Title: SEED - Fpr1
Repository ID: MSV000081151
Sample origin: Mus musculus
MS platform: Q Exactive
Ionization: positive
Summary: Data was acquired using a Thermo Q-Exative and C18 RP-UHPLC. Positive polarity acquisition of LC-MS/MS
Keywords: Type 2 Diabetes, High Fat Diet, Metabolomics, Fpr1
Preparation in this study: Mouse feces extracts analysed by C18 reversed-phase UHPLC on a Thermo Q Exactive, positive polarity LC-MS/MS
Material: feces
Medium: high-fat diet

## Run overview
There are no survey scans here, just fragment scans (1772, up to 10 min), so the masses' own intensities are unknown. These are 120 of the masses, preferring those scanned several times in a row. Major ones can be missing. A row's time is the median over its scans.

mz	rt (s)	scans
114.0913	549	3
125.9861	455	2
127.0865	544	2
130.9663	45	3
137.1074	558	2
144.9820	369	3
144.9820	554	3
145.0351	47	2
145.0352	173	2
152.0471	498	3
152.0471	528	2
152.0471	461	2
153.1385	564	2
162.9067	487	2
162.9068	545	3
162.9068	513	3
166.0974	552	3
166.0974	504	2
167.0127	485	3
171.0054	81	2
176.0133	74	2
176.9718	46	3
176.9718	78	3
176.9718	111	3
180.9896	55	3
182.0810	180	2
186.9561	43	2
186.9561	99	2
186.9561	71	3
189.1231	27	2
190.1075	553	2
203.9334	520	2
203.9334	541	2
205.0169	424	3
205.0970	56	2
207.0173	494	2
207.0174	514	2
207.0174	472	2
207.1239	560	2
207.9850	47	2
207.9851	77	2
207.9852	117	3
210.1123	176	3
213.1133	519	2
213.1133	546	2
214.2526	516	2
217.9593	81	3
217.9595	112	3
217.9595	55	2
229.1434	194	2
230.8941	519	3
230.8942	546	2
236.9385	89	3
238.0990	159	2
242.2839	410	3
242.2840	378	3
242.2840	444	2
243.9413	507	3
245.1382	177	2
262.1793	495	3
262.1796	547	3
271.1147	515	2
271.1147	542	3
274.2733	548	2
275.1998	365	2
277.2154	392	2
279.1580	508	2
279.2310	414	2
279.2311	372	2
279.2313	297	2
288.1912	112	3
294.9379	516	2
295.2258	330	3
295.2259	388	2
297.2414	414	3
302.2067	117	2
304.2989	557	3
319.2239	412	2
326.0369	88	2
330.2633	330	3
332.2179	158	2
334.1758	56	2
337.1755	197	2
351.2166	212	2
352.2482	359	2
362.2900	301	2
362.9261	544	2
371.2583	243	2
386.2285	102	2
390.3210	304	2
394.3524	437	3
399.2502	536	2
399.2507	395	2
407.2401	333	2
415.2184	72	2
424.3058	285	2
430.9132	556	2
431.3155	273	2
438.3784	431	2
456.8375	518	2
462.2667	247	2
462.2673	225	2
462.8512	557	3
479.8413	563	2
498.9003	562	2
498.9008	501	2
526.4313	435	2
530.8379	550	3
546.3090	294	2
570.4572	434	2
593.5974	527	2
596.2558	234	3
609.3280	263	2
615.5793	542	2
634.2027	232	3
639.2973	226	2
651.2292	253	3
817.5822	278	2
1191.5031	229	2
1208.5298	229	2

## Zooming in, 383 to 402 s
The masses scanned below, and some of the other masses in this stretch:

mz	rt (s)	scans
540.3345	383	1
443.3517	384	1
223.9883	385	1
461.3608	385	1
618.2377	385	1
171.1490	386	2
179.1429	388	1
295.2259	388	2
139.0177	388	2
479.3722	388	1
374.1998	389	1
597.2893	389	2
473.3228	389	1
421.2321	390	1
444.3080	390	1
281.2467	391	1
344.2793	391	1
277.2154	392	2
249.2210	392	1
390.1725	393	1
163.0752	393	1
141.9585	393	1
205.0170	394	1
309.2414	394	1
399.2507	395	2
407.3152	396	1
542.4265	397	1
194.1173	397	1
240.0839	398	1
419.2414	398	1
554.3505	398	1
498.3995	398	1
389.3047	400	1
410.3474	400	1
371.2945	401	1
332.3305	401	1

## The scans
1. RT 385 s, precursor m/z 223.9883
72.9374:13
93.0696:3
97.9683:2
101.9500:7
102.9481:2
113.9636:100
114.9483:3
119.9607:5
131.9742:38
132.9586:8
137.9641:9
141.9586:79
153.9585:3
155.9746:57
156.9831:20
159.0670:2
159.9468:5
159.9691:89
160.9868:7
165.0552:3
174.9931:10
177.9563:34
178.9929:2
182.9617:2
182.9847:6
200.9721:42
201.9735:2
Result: Reads as inorganic or metal-containing ion. (p = 0.80)

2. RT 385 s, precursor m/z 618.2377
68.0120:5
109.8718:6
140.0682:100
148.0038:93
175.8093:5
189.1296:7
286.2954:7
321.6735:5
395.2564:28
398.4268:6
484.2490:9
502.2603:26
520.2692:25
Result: Ion C26H45NNaO10S2+, likely [M+Na]+ of C26H45NO10S2; structure open. (p = 0.83). Class: Steroids and steroid derivatives. This ion alone may not settle the call.
Peaks: 520.2692: C26H43NNaO6S+ (loss of H2O4S); 140.0682: C5H11NNaO2+

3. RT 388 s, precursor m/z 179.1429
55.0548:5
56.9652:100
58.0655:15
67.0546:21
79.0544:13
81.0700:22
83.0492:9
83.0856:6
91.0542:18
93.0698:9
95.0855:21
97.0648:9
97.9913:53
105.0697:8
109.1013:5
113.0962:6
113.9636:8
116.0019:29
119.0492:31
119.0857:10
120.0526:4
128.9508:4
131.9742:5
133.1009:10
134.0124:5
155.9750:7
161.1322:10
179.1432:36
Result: The ion is C12H19O+. Much of the strong signal is not assigned to this ion.

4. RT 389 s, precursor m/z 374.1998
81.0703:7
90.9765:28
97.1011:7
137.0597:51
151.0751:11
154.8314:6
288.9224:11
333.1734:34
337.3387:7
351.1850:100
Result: Low-mass fragments fit 97.1011 C7H13+, 81.0703 C6H9+.

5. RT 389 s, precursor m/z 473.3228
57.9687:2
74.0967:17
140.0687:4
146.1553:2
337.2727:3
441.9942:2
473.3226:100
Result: The ion is C27H46NaO5+. This ion alone may not settle the call.

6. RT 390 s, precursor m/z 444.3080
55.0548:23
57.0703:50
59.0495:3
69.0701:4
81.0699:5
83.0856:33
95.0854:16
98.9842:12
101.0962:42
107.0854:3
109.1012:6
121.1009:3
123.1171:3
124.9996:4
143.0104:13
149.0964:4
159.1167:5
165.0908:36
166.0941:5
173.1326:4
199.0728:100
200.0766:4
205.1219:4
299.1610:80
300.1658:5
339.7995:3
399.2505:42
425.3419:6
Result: Ion C20H47NO7P+, likely [M+NH4]+ of C20H43O7P; structure open. This scan alone may not settle the call. (p = 0.82).
Peaks: 399.2505: C18H40O7P+ (loss of C2H7N); 299.1610: C12H28O6P+; 205.1219: C13H17O2+; 199.0728: C6H16O5P+; 173.1326: C13H17+; 165.0908: C10H13O2+; 159.1167: C12H15+; 143.0104: C2H8O5P+; 124.9996: C2H6O4P+; 109.1012: C8H13+; 101.0962: C6H13O+; 98.9842: H4O4P+; 95.0854: C7H11+; 83.0856: C6H11+; 81.0699: C6H9+; 69.0701: C5H9+; 57.0703: C4H9+; 55.0548: C4H7+

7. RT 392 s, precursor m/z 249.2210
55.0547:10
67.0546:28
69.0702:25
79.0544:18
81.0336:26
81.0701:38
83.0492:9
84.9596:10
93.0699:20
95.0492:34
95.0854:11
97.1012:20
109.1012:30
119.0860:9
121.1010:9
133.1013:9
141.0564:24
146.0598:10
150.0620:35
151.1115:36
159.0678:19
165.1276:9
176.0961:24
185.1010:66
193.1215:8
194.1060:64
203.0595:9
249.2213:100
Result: The ion is C17H29O+. (p = 0.99).
Peaks: 249.2213: C17H29O+ precursor; 165.1276: C11H17O+ (loss of C6H12); 151.1115: C10H15O+ (loss of C7H14); 133.1013: C10H13+; 121.1010: C9H13+; 119.0860: C9H11+; 109.1012: C8H13+; 97.1012: C7H13+; 95.0854: C7H11+; 95.0492: C6H7O+; 93.0699: C7H9+; 83.0492: C5H7O+; 81.0701: C6H9+; 81.0336: C5H5O+; 79.0544: C6H7+; 69.0702: C5H9+; 67.0546: C5H7+; 55.0547: C4H7+

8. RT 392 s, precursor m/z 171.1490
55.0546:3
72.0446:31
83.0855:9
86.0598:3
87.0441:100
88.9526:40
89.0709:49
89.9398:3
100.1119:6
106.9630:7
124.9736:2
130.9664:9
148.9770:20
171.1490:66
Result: Ion C9H19N2O+, likely [M+H]+ of C9H18N2O; structure open. Much of the strong signal is not assigned to this ion.

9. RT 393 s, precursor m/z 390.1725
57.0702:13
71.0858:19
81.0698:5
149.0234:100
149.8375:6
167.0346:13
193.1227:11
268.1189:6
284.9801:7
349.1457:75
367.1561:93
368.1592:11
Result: Low-mass fragments fit 81.0698 C6H9+, 71.0858 C5H11+, 57.0702 C4H9+.

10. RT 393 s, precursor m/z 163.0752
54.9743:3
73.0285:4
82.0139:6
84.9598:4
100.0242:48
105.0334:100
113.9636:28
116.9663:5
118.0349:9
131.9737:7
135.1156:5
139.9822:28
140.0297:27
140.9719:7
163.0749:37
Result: The ion is C10H11O2+.

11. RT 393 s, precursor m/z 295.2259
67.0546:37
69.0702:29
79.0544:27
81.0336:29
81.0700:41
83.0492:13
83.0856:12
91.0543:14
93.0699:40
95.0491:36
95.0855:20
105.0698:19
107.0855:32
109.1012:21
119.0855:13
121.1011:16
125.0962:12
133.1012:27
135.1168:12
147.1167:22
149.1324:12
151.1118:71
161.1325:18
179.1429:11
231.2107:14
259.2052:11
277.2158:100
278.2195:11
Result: Ion C18H31O3+, likely [M+H]+ of C18H30O3; structure open. (p = 0.99). Class: Fatty Acyls.
Peaks: 277.2158: C18H29O2+ (loss of H2O); 259.2052: C18H27O+ (loss of 2 H2O); 231.2107: C17H27+ (loss of CH2O2 + H2O); 179.1429: C12H19O+; 161.1325: C12H17+; 151.1118: C10H15O+; 149.1324: C11H17+; 147.1167: C11H15+; 135.1168: C10H15+; 133.1012: C10H13+; 125.0962: C8H13O+; 121.1011: C9H13+; 119.0855: C9H11+; 109.1012: C8H13+; 107.0855: C8H11+; 105.0698: C8H9+; 95.0855: C7H11+; 95.0491: C6H7O+; 93.0699: C7H9+; 91.0543: C7H7+; 83.0856: C6H11+; 83.0492: C5H7O+; 81.0700: C6H9+; 81.0336: C5H5O+; 79.0544: C6H7+; 69.0702: C5H9+; 67.0546: C5H7+

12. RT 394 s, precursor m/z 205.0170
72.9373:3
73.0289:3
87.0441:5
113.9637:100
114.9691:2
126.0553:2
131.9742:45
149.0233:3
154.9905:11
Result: Reads as inorganic or metal-containing ion. (p = 0.80)

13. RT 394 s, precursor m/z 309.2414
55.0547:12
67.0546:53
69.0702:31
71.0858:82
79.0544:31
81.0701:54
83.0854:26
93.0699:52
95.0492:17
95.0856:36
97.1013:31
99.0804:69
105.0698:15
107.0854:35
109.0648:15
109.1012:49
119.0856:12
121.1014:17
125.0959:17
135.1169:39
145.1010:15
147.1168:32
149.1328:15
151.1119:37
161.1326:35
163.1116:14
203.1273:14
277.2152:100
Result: Tentatively the lipid FA 18:3;O methyl ester (C19H32O3, [M+H]+). (p = 0.62).
Peaks: 277.2152: C18H29O2+ (loss of CH4O); 163.1116: C11H15O+; 161.1326: C12H17+; 151.1119: C10H15O+; 149.1328: C11H17+; 147.1168: C11H15+; 145.1010: C11H13+; 135.1169: C10H15+; 125.0959: C8H13O+; 121.1014: C9H13+; 119.0856: C9H11+; 109.1012: C8H13+; 109.0648: C7H9O+; 107.0854: C8H11+; 105.0698: C8H9+; 99.0804: C6H11O+; 97.1013: C7H13+; 95.0856: C7H11+; 95.0492: C6H7O+; 93.0699: C7H9+; 83.0854: C6H11+; 81.0701: C6H9+; 79.0544: C6H7+; 71.0858: C5H11+; 69.0702: C5H9+; 67.0546: C5H7+; 55.0547: C4H7+

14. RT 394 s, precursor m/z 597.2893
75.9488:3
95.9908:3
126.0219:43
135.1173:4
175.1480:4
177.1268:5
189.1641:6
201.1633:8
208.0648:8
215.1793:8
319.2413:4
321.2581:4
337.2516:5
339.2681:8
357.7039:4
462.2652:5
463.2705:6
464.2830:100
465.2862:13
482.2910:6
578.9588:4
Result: Tentative composition C26H49N2O9S2+. This scan alone may not settle the call.

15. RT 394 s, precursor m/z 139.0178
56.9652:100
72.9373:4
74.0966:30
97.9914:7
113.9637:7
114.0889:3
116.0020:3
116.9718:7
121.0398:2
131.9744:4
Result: Reads as inorganic or metal-containing ion. (p = 0.80)

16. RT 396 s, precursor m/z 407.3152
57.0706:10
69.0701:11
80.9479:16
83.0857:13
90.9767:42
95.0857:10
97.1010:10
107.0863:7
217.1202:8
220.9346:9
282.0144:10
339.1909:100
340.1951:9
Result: Tentative composition C25H43O4+. This ion alone may not settle the call. Much of the strong signal is not assigned to this ion.

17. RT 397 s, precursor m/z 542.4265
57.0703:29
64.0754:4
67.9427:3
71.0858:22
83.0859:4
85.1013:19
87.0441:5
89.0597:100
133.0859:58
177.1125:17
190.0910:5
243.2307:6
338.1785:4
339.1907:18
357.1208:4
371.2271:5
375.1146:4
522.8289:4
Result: [M+NH4]+ of C27H56O9; a weak lead is CCCCCCCCCCCOCCOCCOCCOCCOCCOCCOCCOCCO or something close to it. (p = 0.59). Class: Organooxygen compounds.
Peaks: 371.2271: C16H35O9+; 177.1125: C8H17O4+; 133.0859: C6H13O3+; 89.0597: C4H9O2+; 87.0441: C4H7O2+; 85.1013: C6H13+; 83.0859: C6H11+; 71.0858: C5H11+; 57.0703: C4H9+

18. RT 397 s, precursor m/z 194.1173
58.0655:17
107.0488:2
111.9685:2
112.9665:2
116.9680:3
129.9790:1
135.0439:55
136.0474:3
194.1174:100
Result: [M]+ of C11H16NO2; best candidate, uncertain: (4-carboxyphenyl)methyl-trimethylazanium, C[N+](C)(C)Cc1ccc(C(=O)O)cc1. (p = 0.58).
Ranked candidates for C11H16NO2 [M]+: 0.58 (4-carboxyphenyl)methyl-trimethylazanium, C[N+](C)(C)Cc1ccc(C(=O)O)cc1; 0.06 (3-carboxyphenyl)methyl-trimethylazanium, C[N+](C)(C)Cc1cccc(C(=O)O)c1; 0.36 not listed
Peaks: 194.1174: C11H16NO2+ precursor; 135.0439: C8H7O2+ (loss of C3H9N); 58.0655: C3H8N+

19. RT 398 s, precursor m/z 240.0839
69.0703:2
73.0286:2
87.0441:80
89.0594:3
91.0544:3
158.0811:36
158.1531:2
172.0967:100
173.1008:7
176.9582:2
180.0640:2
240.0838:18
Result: Tentative composition C9H15NNaO5+. This ion alone may not settle the call. (p = 0.67).
Peaks: 240.0838: C9H15NNaO5+ precursor; 172.0967: C8H14NO3+ (loss of CHNaO2); 158.0811: C7H12NO3+ (loss of C2H3NaO2); 87.0441: C4H7O2+

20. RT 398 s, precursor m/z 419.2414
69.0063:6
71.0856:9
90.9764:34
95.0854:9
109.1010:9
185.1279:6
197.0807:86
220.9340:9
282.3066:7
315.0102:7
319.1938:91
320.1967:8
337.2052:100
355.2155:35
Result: The ion is C24H35O6+. This scan alone may not settle the call. Much of the strong signal is not assigned to this ion.

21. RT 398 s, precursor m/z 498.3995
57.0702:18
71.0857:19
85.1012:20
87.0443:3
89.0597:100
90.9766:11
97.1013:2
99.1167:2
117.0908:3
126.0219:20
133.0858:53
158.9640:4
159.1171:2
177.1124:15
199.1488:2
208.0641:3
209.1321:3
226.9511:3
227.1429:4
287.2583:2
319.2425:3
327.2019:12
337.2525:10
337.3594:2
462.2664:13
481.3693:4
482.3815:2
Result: [M+NH4]+ of C25H52O8; a weak lead is CCCCCCCCCCCOCCOCCOCCOCCOCCOCCOCCO or something close to it. (p = 0.59). Class: Organooxygen compounds.
Peaks: 327.2019: C14H31O8+; 177.1124: C8H17O4+; 133.0858: C6H13O3+; 89.0597: C4H9O2+; 85.1012: C6H13+; 71.0857: C5H11+; 57.0702: C4H9+

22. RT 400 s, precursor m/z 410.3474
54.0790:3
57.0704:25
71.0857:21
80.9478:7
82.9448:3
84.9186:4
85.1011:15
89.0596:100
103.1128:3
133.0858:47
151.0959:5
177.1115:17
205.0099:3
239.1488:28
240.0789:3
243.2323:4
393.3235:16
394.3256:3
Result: [M+NH4]+ of C21H44O6; a weak lead is 2-[2-[2-[2-(2-undecoxyethoxy)ethoxy]ethoxy]ethoxy]ethanol, CCCCCCCCCCCOCCOCCOCCOCCOCCO or something close to it. (p = 0.57). Class: Organooxygen compounds.
Peaks: 239.1488: C10H23O6+; 151.0959: C6H15O4+; 85.1011: C6H13+; 71.0857: C5H11+; 57.0704: C4H9+

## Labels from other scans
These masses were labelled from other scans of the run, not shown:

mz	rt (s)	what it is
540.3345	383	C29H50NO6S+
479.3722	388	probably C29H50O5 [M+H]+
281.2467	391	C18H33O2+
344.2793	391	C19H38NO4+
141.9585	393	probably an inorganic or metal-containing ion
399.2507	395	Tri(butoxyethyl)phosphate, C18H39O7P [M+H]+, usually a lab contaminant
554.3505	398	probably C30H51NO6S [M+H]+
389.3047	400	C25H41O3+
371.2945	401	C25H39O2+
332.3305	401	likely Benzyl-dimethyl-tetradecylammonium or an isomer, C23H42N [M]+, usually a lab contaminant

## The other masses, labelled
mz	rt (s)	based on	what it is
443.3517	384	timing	probably [M+H-2H2O]+ of the molecule that gives 479.3722 (C29H50O5)
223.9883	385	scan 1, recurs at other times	probably an inorganic or metal-containing ion (perhaps background, or a peak's tail)
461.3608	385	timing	probably [M+H-H2O]+ of the molecule that gives 479.3722 (C29H50O5)
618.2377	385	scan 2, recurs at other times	probably C26H45NO10S2 [M+Na]+ (perhaps background, or a peak's tail)
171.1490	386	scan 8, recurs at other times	probably C9H18N2O [M+H]+ (the spectrum may be mixed) (perhaps background, or a peak's tail)
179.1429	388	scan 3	probably C12H19O+ (the spectrum may be mixed)
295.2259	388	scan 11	probably C18H30O3 [M+H]+
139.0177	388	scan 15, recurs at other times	probably an inorganic or metal-containing ion (perhaps background, or a peak's tail)
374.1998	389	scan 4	unassigned
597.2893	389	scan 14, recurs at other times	tentatively C26H49N2O9S2+ (perhaps background, or a peak's tail)
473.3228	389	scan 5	probably C27H46NaO5+
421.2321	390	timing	probably [M+Na]+ of the molecule that gives 399.2507 (Tri(butoxyethyl)phosphate), usually a lab contaminant
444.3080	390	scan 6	probably C20H43O7P [M+NH4]+
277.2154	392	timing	probably [M+H-H2O]+ of the molecule that gives 295.2259 (C18H30O3)
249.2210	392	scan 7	C17H29O+
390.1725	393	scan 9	unassigned
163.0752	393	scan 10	probably C10H11O2+
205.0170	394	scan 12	probably an inorganic or metal-containing ion
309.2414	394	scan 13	tentatively FA 18:3;O methyl ester, C19H32O3 [M+H]+
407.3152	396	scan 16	tentatively C25H43O4+ (the spectrum may be mixed)
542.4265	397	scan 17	tentatively CCCCCCCCCCCOCCOCCOCCOCCOCCOCCOCCOCCO or an isomer, C27H56O9 [M+NH4]+, usually a lab contaminant
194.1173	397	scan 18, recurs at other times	tentatively (4-carboxyphenyl)methyl-trimethylazanium, C11H16NO2 [M]+, usually a lab contaminant (perhaps background, or a peak's tail)
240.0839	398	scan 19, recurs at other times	tentatively C9H15NNaO5+ (perhaps background, or a peak's tail)
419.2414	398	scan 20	probably C24H35O6+ (the spectrum may be mixed)
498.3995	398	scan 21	tentatively CCCCCCCCCCCOCCOCCOCCOCCOCCOCCOCCO or an isomer, C25H52O8 [M+NH4]+, usually a lab contaminant
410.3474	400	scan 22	tentatively 2-[2-[2-[2-(2-undecoxyethoxy)ethoxy]ethoxy]ethoxy]ethanol or an isomer, C21H44O6 [M+NH4]+, usually a lab contaminant

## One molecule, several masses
- At 388 s, 2 masses probably come from one molecule, C18H30O3: 295.2259 [M+H]+ and 277.2154 [M+H-H2O]+.
- At 388 s, 3 masses probably come from one molecule, C29H50O5: 479.3722 [M+H]+, 461.3608 [M+H-H2O]+ and 443.3517 [M+H-2H2O]+.
- At 395 s, 2 masses probably come from one molecule, Tri(butoxyethyl)phosphate (C18H39O7P), usually a lab contaminant: 399.2507 [M+H]+ and 421.2321 [M+Na]+.